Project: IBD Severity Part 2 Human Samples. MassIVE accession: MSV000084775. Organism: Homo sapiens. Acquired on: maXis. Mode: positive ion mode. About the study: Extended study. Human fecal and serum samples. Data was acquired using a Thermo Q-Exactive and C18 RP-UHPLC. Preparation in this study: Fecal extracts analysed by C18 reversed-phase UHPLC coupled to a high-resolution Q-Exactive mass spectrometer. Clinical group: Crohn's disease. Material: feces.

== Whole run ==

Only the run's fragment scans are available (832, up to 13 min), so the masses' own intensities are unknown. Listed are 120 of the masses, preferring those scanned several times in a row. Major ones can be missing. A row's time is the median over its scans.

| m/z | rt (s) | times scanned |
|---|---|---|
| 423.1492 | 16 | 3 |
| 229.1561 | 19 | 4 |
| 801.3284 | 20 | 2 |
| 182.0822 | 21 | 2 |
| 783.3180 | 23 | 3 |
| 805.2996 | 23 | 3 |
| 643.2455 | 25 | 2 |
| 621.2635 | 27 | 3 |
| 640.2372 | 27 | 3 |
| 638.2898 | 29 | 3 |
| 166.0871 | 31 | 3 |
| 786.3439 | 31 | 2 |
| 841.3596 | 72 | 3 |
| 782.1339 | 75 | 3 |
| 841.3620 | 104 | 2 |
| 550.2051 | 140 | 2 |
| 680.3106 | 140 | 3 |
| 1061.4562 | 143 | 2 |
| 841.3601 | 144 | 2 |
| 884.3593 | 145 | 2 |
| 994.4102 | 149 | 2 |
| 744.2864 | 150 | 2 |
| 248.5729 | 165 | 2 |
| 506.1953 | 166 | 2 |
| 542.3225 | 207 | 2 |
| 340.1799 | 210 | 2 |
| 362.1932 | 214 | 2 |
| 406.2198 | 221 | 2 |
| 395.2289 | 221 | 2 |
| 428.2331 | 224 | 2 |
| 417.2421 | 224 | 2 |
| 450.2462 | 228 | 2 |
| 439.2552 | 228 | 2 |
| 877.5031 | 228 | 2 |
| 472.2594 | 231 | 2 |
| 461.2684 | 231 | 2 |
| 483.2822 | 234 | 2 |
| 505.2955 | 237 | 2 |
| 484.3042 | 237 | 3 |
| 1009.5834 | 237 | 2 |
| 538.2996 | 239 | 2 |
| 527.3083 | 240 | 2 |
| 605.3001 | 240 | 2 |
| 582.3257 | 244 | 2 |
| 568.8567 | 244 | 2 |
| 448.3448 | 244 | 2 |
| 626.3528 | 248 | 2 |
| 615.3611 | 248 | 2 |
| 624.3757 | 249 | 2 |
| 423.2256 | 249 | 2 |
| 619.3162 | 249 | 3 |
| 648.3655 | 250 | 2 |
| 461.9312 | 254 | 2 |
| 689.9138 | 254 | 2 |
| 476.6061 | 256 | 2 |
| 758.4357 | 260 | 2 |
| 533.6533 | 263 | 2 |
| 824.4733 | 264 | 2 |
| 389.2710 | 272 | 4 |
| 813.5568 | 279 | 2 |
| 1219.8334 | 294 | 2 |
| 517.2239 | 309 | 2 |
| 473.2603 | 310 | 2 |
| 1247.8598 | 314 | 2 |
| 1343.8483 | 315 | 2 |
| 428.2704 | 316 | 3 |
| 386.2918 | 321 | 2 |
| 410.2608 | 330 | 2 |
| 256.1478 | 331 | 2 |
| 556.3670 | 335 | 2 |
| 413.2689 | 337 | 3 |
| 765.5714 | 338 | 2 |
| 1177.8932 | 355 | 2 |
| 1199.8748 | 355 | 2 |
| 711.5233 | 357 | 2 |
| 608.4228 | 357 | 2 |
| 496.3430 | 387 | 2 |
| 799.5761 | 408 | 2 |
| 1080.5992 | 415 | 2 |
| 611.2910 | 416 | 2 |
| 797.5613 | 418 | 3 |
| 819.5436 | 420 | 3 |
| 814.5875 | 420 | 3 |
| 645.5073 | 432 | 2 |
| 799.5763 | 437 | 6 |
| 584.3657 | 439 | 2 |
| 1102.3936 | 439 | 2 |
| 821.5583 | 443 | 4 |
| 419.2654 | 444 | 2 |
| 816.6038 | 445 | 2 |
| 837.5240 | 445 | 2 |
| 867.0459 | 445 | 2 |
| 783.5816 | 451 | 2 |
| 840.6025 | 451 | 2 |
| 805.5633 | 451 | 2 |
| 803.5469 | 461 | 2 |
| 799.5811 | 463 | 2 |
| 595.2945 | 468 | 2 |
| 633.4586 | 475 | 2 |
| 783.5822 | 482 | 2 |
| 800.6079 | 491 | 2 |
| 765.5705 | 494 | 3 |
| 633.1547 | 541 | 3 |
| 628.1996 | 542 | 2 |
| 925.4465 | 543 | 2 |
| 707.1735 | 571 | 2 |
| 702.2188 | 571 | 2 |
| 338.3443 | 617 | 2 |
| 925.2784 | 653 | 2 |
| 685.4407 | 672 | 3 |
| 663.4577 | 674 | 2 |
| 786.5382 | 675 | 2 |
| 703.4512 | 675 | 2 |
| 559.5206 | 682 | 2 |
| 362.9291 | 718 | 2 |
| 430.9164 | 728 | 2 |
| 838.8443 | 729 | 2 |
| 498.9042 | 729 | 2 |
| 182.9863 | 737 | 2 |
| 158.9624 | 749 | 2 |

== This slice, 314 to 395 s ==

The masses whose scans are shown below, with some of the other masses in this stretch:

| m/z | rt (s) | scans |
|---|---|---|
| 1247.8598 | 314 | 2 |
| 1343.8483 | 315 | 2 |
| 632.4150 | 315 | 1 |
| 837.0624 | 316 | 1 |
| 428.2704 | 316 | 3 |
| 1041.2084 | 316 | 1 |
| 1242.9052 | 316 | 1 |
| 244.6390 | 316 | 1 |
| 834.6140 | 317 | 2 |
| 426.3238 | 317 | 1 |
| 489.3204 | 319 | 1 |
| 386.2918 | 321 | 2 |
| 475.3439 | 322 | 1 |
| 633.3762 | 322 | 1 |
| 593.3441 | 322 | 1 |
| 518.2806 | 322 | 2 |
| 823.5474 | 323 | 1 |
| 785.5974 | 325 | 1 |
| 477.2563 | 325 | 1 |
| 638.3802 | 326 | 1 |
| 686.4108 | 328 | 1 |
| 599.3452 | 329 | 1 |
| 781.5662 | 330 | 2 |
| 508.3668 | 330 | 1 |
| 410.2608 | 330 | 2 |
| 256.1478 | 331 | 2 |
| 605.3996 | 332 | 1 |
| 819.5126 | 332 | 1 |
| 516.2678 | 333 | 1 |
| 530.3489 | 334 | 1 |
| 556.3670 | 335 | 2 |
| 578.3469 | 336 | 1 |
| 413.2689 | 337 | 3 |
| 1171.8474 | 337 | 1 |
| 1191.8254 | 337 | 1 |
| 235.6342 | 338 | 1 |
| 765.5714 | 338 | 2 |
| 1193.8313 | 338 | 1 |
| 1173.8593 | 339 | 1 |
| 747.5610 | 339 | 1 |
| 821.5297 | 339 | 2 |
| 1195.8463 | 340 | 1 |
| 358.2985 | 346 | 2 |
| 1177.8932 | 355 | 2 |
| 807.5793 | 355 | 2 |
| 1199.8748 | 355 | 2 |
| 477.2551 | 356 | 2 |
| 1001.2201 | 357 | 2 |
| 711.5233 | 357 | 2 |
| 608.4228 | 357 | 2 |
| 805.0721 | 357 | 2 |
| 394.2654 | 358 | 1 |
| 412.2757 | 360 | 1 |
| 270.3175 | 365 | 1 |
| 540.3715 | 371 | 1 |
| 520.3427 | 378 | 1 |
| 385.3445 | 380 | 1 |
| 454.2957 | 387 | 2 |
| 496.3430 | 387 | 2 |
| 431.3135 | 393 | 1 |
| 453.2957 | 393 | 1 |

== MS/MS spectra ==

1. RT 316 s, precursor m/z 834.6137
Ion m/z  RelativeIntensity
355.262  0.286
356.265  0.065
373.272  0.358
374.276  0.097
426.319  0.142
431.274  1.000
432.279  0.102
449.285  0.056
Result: Ion formula C48H84NO10+; adduct and structure open. Estimated probability 0.97. Class: Steroids and steroid derivatives.
Fragment ions:
- 355.262 C24H35O2+
- 373.272 C24H37O3+
- 431.274 C33H35+
- 449.285 C33H37O+

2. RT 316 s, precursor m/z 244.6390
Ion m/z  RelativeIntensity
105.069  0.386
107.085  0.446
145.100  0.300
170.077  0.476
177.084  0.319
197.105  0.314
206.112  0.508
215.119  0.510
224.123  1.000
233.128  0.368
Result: Formula: undetermined. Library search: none.

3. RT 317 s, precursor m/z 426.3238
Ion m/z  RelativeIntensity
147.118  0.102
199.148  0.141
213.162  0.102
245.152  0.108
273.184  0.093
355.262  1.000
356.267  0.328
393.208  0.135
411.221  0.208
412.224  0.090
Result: Tentative composition C24H44NO5+. This ion alone may not settle the call. Estimated probability 0.84.
Fragment ions:
- 199.148 C15H19+
- 355.262 C24H35O2+

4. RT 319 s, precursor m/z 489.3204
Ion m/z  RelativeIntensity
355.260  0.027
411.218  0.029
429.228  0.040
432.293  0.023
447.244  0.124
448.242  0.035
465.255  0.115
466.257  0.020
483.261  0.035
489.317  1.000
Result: Formula: undetermined. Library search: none.

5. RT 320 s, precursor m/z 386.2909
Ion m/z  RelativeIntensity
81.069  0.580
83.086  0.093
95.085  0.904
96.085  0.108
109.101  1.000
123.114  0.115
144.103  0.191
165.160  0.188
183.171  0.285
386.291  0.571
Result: Ion formula C21H40NO5+; adduct and structure open. This scan alone may not settle the call. Estimated probability 0.98.
Fragment ions:
- 81.069 C6H9+
- 83.086 C6H11+
- 95.085 C7H11+
- 109.101 C8H13+
- 386.291 C21H40NO5+ (precursor)

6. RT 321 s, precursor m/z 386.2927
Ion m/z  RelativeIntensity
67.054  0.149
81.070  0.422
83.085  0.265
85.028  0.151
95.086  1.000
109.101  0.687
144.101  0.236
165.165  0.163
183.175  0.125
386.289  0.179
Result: Ion formula C21H40NO5+; adduct and structure open. Estimated probability 1.00.
Fragment ions:
- 67.054 C5H7+
- 81.070 C6H9+
- 83.085 C6H11+
- 85.028 C4H5O2+
- 95.086 C7H11+
- 109.101 C8H13+
- 144.101 C7H14NO2+
- 165.165 C12H21+
- 183.175 C12H23O+
- 386.289 C21H40NO5+ (precursor)

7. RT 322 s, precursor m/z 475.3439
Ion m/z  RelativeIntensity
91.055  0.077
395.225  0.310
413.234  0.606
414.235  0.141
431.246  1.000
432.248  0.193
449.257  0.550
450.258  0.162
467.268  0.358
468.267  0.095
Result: By mass alone: 91.055 C7H7+. Formula: undetermined. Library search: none.

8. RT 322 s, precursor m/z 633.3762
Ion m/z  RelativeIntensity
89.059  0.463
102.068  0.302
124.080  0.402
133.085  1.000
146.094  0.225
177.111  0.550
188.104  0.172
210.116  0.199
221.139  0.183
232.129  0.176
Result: By mass alone: 89.059 C4H9O2+. Commonly read as 89.059 (polyethylene glycol unit), though other structures fit. Formula: undetermined. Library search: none.

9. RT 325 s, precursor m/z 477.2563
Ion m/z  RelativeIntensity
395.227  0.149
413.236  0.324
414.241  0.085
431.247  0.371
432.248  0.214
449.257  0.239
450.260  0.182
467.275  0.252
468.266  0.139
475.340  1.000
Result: Precursor loses CO to 449.257, CH2O2 to 431.247, CH2O2 + H2O to 413.236. Formula: undetermined. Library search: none.

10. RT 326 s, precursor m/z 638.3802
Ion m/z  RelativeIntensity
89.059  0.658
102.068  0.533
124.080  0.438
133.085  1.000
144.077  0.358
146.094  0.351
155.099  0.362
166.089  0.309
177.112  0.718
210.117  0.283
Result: By mass alone: 89.059 C4H9O2+. Commonly read as 89.059 (polyethylene glycol unit), though other structures fit. Formula: undetermined. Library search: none.

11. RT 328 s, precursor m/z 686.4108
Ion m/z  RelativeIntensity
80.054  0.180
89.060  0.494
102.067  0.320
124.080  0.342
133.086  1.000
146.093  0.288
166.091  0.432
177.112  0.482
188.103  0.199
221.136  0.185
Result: By mass alone: 133.086 C6H13O3+, 89.060 C4H9O2+. Commonly read as 133.086 (polyethylene glycol unit), 89.060 (polyethylene glycol unit), though other structures fit. Formula: undetermined. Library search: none.

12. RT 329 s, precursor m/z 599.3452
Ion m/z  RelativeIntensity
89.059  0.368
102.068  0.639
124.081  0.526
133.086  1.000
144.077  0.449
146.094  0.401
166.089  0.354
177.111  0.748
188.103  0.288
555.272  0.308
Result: By mass alone: 144.077 C5H10N3O2+, 133.086 C6H13O3+, 89.059 C4H9O2+. Commonly read as 133.086 (polyethylene glycol unit), 89.059 (polyethylene glycol unit), though other structures fit. Formula: undetermined. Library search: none.

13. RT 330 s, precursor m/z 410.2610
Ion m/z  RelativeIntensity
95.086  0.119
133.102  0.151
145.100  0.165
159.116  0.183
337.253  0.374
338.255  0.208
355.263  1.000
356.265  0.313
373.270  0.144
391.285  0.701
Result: By mass alone: 145.100 C11H13+. Formula: undetermined. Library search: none.

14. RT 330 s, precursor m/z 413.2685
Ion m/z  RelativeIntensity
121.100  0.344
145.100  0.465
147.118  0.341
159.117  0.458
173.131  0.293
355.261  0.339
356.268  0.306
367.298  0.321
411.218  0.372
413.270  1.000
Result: By mass alone: 159.117 C12H15+, 121.100 C9H13+. Formula: undetermined. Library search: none.

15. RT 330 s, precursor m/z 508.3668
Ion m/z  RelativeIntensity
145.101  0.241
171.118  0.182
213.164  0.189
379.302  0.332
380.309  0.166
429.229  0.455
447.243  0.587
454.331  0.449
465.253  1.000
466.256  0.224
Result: Ion formula C29H50NO6+; adduct and structure open. This scan alone may not settle the call. Much of the strong signal is not assigned to this ion.

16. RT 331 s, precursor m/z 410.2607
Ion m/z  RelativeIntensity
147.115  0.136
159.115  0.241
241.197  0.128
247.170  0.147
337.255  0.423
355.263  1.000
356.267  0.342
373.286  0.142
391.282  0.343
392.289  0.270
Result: Formula: undetermined. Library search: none.

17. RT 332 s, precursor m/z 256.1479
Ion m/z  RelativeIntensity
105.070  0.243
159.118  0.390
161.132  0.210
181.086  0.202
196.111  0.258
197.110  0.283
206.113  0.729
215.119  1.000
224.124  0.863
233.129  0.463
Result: By mass alone: 161.132 C12H17+, 105.070 C8H9+. Formula: undetermined. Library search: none.

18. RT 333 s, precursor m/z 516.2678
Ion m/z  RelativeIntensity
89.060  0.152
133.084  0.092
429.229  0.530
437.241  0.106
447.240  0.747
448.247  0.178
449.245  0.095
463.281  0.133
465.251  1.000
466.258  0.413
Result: By mass alone: 89.060 C4H9O2+. Commonly read as 89.060 (polyethylene glycol unit), though other structures fit. Formula: undetermined. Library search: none.

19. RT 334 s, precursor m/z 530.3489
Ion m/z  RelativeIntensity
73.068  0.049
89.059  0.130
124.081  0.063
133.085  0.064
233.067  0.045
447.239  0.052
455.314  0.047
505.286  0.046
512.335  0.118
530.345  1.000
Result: Precursor loses H2O to 512.335, C2H5NO2 to 455.314. By mass alone: 89.059 C4H9O2+. Commonly read as 89.059 (polyethylene glycol unit), though other structures fit. Formula: undetermined. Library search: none.

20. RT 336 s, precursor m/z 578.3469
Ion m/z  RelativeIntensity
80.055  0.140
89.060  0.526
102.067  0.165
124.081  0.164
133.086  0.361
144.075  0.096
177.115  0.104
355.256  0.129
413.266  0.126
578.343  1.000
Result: [M+Na]+ of C33H49NO6; probably Phe-CA, CC(CCC(=O)NC(Cc1ccccc1)C(=O)O)C1CCC2C3C(O)CC4CC(O)CCC4(C)C3CC(O)C12C or a near isomer. This scan alone may not settle the call. Estimated probability 0.86.
Ranked candidates for C33H49NO6 [M+Na]+:
- Phe-CA, CC(CCC(=O)NC(Cc1ccccc1)C(=O)O)C1CCC2C3C(O)CC4CC(O)CCC4(C)C3CC(O)C12C (0.22)
- something else (0.78)

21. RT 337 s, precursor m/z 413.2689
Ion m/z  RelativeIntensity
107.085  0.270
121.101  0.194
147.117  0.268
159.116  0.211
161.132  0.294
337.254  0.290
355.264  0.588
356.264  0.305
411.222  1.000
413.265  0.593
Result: Ion formula C24H38NaO4+; adduct and structure open. Estimated probability 1.00. Class: Steroids and steroid derivatives.
Fragment ions:
- 107.085 C8H11+
- 121.101 C9H13+
- 147.117 C11H15+
- 159.116 C12H15+
- 161.132 C12H17+
- 337.254 C24H33O+
- 355.264 C24H35O2+
- 413.265 C24H38NaO4+ (precursor)

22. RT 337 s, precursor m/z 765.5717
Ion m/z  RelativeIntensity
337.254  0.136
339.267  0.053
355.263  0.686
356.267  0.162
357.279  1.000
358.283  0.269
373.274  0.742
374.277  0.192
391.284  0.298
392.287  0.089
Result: Tentative composition C48H77O7+. Estimated probability 0.76.
Fragment ions:
- 337.254 C24H33O+
- 339.267 C24H35O+
- 355.263 C24H35O2+
- 357.279 C24H37O2+
- 373.274 C24H37O3+
- 391.284 C24H39O4+

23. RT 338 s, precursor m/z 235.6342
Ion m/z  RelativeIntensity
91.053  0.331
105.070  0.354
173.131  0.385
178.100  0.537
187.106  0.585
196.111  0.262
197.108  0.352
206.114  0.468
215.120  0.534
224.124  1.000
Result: Formula: undetermined. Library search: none.

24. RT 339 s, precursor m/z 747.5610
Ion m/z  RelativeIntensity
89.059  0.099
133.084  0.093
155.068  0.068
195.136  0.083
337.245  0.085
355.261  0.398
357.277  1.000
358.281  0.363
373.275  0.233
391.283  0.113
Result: Tentative composition C48H75O6+. This ion alone may not settle the call. Estimated probability 0.71.
Fragment ions:
- 357.277 C24H37O2+
- 373.275 C24H37O3+
- 391.283 C24H39O4+

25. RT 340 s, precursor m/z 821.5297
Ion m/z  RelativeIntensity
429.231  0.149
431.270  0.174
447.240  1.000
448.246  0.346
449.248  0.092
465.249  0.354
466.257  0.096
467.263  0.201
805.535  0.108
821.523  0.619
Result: Formula: undetermined. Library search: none.

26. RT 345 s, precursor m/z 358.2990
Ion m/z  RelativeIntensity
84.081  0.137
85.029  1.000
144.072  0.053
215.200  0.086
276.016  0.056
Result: Tentative composition C20H40NO4+. This scan alone may not settle the call. Estimated probability 0.69.
Fragment ions:
- 84.081 C5H10N+
- 85.029 C4H5O2+
- 215.200 C13H27O2+

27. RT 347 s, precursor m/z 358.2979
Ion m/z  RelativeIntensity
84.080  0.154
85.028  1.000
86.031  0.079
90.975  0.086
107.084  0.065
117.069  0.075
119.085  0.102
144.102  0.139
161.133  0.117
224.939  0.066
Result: Tentative composition C20H40NO4+. Estimated probability 0.73. Class: Fatty Acyls.
Fragment ions:
- 84.080 C5H10N+
- 85.028 C4H5O2+
- 117.069 C9H9+
- 119.085 C9H11+
- 144.102 C7H14NO2+
- 161.133 C12H17+

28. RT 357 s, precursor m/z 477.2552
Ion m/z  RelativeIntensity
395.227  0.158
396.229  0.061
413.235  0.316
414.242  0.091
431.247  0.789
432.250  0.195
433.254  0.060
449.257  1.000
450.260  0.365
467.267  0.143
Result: Precursor loses CO to 449.257, CH2O2 to 431.247, CH2O2 + H2O to 413.235. Formula: undetermined. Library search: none.

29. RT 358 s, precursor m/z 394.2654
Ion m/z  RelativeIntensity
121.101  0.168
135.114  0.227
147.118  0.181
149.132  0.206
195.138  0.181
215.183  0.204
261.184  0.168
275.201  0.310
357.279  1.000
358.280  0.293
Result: By mass alone: 149.132 C11H17+, 121.101 C9H13+. Formula: undetermined. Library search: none.

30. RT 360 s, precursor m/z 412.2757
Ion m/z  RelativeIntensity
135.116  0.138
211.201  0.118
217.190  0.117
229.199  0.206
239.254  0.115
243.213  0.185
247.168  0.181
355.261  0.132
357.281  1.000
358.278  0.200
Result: By mass alone: 135.116 C10H15+. Formula: undetermined. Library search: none.

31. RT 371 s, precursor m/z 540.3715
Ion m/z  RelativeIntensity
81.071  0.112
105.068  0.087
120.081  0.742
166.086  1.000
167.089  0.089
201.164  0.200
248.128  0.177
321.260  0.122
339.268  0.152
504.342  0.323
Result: [M+H]+ of C33H49NO5; best candidate, uncertain: Phe-DCA, CC(CCC(=O)NC(Cc1ccccc1)C(=O)O)C1CCC2C3CCC4CC(O)CCC4(C)C3CC(O)C12C. Estimated probability 0.69. Class: Steroids and steroid derivatives.
Fragment ions:
- 81.071 C6H9+
- 120.081 C8H10N+
- 166.086 C9H12NO2+
- 201.164 C15H21+
- 248.128 C14H18NO3+
- 339.268 C24H35O+
Ranked candidates for C33H49NO5 [M+H]+:
- Phe-DCA, CC(CCC(=O)NC(Cc1ccccc1)C(=O)O)C1CCC2C3CCC4CC(O)CCC4(C)C3CC(O)C12C (0.69)
- Phenylalanine conjugated chenodeoxycholic acid, CC(CCC(=O)NC(Cc1ccccc1)C(=O)O)C1CCC2C3C(O)CC4CC(O)CCC4(C)C3CCC12C (0.04)
- something else (0.27)

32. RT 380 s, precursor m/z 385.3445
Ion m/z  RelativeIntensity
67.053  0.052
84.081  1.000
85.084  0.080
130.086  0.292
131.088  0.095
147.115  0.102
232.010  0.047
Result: Ion C22H45N2O3+, likely [M+H]+ of C22H44N2O3; structure open. Estimated probability 0.96. Class: Carboxylic acids and derivatives.
Fragment ions:
- 84.081 C5H10N+
- 130.086 C6H12NO2+
Ranked candidates for C22H44N2O3 [M+H]+:
- 2-amino-6-(hexadecanoylamino)hexanoic acid, CCCCCCCCCCCCCCCC(=O)NCCCCC(N)C(=O)O (0.18)
- Lys-C16:0, CCCCCCCCCCCCCCCC(=O)NC(CCCCN)C(=O)O (0.12)
- something else (0.70)

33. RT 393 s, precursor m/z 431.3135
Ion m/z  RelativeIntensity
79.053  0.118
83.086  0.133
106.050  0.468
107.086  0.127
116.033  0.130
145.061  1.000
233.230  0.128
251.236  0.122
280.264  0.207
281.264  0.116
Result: Tentatively N-3-hydroxy-13-methyl-hexadecanoyl glycyl-serine, CC(C)CCCCCCCCCCCC(O)CC(=O)NCC(=O)NC(CO)C(=O)O or a related isomer (C22H42N2O6, [M+H]+). Estimated probability 0.61. Class: Carboxylic acids and derivatives.
Fragment ions:
- 83.086 C6H11+
- 106.050 C3H8NO3+
- 107.086 C8H11+
- 145.061 C5H9N2O3+
- 251.236 C17H31O+
- 280.264 C18H34NO+

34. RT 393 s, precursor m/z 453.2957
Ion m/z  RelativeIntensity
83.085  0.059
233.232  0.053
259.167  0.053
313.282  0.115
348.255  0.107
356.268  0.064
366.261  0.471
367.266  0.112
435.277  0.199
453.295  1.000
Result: Comes out with scan 33, and the two masses fit one molecule, C22H42N2O6, as [M+H]+ there and [M+Na]+ here. So this ion is probably C22H42N2NaO6+.

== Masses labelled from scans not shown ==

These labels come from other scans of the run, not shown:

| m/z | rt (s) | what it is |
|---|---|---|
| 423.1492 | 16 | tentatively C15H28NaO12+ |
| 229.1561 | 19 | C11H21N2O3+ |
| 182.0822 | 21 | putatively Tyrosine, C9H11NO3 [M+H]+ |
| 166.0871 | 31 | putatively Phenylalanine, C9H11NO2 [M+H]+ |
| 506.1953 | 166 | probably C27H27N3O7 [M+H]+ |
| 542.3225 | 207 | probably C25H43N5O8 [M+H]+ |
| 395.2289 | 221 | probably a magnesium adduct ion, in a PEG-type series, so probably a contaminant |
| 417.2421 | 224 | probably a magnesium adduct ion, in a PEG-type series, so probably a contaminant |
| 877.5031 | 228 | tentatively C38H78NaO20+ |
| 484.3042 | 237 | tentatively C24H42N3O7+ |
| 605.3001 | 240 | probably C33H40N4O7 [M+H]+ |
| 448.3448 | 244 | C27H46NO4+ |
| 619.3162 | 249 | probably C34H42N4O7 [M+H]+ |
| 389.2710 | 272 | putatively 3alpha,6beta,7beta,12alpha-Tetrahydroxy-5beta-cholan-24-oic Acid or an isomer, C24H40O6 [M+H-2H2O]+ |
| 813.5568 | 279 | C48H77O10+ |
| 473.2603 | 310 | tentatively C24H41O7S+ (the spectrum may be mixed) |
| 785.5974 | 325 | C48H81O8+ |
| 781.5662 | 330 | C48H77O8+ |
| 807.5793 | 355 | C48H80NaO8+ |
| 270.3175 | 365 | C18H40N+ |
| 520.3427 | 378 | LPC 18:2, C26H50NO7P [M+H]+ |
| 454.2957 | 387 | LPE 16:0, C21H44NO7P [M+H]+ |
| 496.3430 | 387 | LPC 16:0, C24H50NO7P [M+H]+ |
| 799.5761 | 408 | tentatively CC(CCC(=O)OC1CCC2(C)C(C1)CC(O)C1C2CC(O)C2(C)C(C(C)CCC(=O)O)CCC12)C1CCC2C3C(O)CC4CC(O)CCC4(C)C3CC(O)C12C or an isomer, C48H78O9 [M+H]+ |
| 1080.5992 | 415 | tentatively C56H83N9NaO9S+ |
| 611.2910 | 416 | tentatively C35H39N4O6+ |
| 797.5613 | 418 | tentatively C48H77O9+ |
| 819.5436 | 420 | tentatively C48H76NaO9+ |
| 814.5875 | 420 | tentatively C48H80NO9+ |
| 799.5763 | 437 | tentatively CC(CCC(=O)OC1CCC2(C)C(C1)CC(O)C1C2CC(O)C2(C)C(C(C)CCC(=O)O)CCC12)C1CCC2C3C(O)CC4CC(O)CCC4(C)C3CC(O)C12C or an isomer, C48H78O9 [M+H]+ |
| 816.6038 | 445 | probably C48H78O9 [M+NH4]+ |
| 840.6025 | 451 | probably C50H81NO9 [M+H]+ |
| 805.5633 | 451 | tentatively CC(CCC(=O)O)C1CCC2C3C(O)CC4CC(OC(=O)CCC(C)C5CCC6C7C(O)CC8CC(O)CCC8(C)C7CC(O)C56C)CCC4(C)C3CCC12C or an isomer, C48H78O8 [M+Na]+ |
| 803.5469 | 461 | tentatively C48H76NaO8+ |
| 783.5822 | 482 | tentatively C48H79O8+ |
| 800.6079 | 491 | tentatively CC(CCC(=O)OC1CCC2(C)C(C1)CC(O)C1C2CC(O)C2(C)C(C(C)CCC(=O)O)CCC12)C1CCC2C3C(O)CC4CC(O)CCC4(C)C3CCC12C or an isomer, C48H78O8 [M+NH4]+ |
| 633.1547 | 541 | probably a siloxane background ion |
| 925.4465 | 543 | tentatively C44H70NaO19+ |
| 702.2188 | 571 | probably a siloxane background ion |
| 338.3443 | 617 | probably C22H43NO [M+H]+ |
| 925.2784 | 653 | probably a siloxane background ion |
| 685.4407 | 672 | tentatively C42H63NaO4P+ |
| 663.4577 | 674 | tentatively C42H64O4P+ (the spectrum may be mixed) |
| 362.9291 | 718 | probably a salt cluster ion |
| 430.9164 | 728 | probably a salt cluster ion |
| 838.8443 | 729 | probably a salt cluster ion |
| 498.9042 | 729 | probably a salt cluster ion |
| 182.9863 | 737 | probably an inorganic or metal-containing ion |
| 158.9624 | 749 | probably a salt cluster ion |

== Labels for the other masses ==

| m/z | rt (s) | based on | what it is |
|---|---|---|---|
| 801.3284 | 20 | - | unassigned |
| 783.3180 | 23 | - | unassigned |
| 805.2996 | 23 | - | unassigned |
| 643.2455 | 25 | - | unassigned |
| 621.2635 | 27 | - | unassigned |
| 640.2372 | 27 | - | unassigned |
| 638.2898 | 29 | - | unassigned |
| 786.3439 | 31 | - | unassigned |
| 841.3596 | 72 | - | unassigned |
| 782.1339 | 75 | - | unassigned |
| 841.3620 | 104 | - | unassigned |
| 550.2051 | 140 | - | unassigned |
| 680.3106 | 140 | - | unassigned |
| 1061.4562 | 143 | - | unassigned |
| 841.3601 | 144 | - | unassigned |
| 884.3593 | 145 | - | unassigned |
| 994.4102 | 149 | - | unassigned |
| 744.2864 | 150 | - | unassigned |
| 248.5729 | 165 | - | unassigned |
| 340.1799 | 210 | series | probably an ethoxylated polymer, one of a series 44.026 Da apart in neutral mass |
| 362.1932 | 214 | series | probably an ethoxylated polymer, one of a series 44.026 Da apart in neutral mass |
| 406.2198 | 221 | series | probably an ethoxylated polymer, one of a series 44.026 Da apart in neutral mass |
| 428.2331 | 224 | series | probably an ethoxylated polymer, one of a series 44.026 Da apart in neutral mass |
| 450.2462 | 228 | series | probably an ethoxylated polymer, one of a series 44.026 Da apart in neutral mass |
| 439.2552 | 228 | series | probably an ethoxylated polymer, one of a series 44.026 Da apart in neutral mass |
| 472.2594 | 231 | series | probably an ethoxylated polymer, one of a series 44.026 Da apart in neutral mass |
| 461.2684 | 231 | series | probably an ethoxylated polymer, one of a series 44.026 Da apart in neutral mass |
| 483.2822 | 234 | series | probably an ethoxylated polymer, one of a series 44.026 Da apart in neutral mass |
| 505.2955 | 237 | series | probably an ethoxylated polymer, one of a series 44.026 Da apart in neutral mass |
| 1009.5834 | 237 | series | probably an ethoxylated polymer, one of a series 44.026 Da apart in neutral mass |
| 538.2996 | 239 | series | probably an ethoxylated polymer, one of a series 44.026 Da apart in neutral mass |
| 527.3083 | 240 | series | probably an ethoxylated polymer, one of a series 44.026 Da apart in neutral mass |
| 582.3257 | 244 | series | probably an ethoxylated polymer, one of a series 44.026 Da apart in neutral mass |
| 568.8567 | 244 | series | probably an ethoxylated polymer, one of a series 44.026 Da apart in neutral mass |
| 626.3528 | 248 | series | probably an ethoxylated polymer, one of a series 44.026 Da apart in neutral mass |
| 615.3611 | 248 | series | probably an ethoxylated polymer, one of a series 44.026 Da apart in neutral mass |
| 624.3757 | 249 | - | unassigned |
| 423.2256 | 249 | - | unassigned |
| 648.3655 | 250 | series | probably an ethoxylated polymer, one of a series 44.026 Da apart in neutral mass |
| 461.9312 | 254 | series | probably an ethoxylated polymer, one of a series 44.026 Da apart in neutral mass |
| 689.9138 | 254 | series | probably an ethoxylated polymer, one of a series 44.026 Da apart in neutral mass |
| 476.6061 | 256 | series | probably an ethoxylated polymer, one of a series 44.026 Da apart in neutral mass |
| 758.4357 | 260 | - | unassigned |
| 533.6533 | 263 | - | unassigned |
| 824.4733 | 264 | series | probably an ethoxylated polymer, one of a series 44.026 Da apart in neutral mass |
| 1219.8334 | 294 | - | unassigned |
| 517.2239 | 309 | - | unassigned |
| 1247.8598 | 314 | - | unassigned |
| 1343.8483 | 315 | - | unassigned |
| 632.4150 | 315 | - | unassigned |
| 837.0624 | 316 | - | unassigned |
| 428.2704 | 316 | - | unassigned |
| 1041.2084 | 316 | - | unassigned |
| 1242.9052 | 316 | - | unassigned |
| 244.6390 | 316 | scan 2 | unassigned |
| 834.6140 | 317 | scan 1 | C48H84NO10+ |
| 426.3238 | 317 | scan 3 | tentatively C24H44NO5+ |
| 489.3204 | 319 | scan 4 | unassigned |
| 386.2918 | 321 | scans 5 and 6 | probably C21H40NO5+ |
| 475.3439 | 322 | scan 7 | unassigned |
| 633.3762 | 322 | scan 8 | unassigned |
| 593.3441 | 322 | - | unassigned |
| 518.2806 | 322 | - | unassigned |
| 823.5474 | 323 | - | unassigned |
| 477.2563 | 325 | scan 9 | unassigned |
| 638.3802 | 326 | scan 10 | unassigned |
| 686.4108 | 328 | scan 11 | unassigned |
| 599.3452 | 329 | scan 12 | unassigned |
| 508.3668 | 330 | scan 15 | probably C29H50NO6+ (the spectrum may be mixed) |
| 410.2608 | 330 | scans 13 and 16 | unassigned |
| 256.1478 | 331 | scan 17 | unassigned |
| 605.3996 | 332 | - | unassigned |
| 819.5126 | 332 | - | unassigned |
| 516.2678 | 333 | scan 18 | unassigned |
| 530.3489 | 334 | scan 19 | unassigned |
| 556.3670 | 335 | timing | probably [M+H]+ of the molecule that gives 578.3469 (likely Phe-CA or an isomer) |
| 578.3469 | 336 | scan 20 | likely Phe-CA or an isomer, C33H49NO6 [M+Na]+ |
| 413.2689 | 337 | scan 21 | C24H38NaO4+ |
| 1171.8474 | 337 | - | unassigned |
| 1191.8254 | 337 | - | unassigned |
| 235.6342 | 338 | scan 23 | unassigned |
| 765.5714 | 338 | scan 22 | tentatively C48H77O7+ |
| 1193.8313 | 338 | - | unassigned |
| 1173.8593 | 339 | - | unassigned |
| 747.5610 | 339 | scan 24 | tentatively C48H75O6+ |
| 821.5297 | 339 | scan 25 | unassigned |
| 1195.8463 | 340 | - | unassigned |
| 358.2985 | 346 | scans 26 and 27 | tentatively C20H40NO4+ |
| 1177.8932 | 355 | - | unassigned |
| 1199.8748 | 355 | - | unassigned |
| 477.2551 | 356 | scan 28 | unassigned |
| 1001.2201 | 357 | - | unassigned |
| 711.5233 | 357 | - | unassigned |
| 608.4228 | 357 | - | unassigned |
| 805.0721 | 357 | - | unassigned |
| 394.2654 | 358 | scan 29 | unassigned |
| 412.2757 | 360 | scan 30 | unassigned |
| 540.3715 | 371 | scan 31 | tentatively Phe-DCA, C33H49NO5 [M+H]+ |
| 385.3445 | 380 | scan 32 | probably C22H44N2O3 [M+H]+ |
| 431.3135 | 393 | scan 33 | tentatively N-3-hydroxy-13-methyl-hexadecanoyl glycyl-serine or an isomer, C22H42N2O6 [M+H]+ |
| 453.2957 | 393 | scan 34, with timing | probably [M+Na]+ of the molecule that gives 431.3135 (C22H42N2O6) |
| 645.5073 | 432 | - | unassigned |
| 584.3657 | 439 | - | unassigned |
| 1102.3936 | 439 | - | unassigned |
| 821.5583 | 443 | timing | probably [M+Na]+ of the molecule that gives 816.6038 (C48H78O9) |
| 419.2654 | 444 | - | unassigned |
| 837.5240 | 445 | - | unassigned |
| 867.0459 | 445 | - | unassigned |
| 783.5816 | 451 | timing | probably [M+H]+ of the molecule that gives 805.5633 (C48H78O8) |
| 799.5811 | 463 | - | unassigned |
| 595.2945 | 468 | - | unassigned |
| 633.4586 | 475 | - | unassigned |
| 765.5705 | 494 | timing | probably [M+H-H2O]+ of the molecule that gives 800.6079 (C48H78O8) |
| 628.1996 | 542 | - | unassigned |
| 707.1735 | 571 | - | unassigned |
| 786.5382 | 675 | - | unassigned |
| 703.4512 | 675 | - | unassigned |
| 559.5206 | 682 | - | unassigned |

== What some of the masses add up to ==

- At 336 s, 2 masses probably come from one molecule, likely Phe-CA or an isomer (C33H49NO6): 578.3469 [M+Na]+ and 556.3670 [M+H]+.
- At 393 s, 2 masses probably come from one molecule, tentatively N-3-hydroxy-13-methyl-hexadecanoyl glycyl-serine or an isomer (C22H42N2O6): 431.3135 [M+H]+ and 453.2957 [M+Na]+.
- At 445 s, 2 masses probably come from one molecule, C48H78O9: 816.6038 [M+NH4]+ and 821.5583 [M+Na]+.
- At 451 s, 2 masses probably come from one molecule, tentatively CC(CCC(=O)O)C1CCC2C3C(O)CC4CC(OC(=O)CCC(C)C5CCC6C7C(O)CC8CC(O)CCC8(C)C7CC(O)C56C)CCC4(C)C3CCC12C or an isomer (C48H78O8): 805.5633 [M+Na]+ and 783.5816 [M+H]+.
- At 491 s, 2 masses probably come from one molecule, tentatively CC(CCC(=O)OC1CCC2(C)C(C1)CC(O)C1C2CC(O)C2(C)C(C(C)CCC(=O)O)CCC12)C1CCC2C3C(O)CC4CC(O)CCC4(C)C3CCC12C or an isomer (C48H78O8): 800.6079 [M+NH4]+ and 765.5705 [M+H-H2O]+.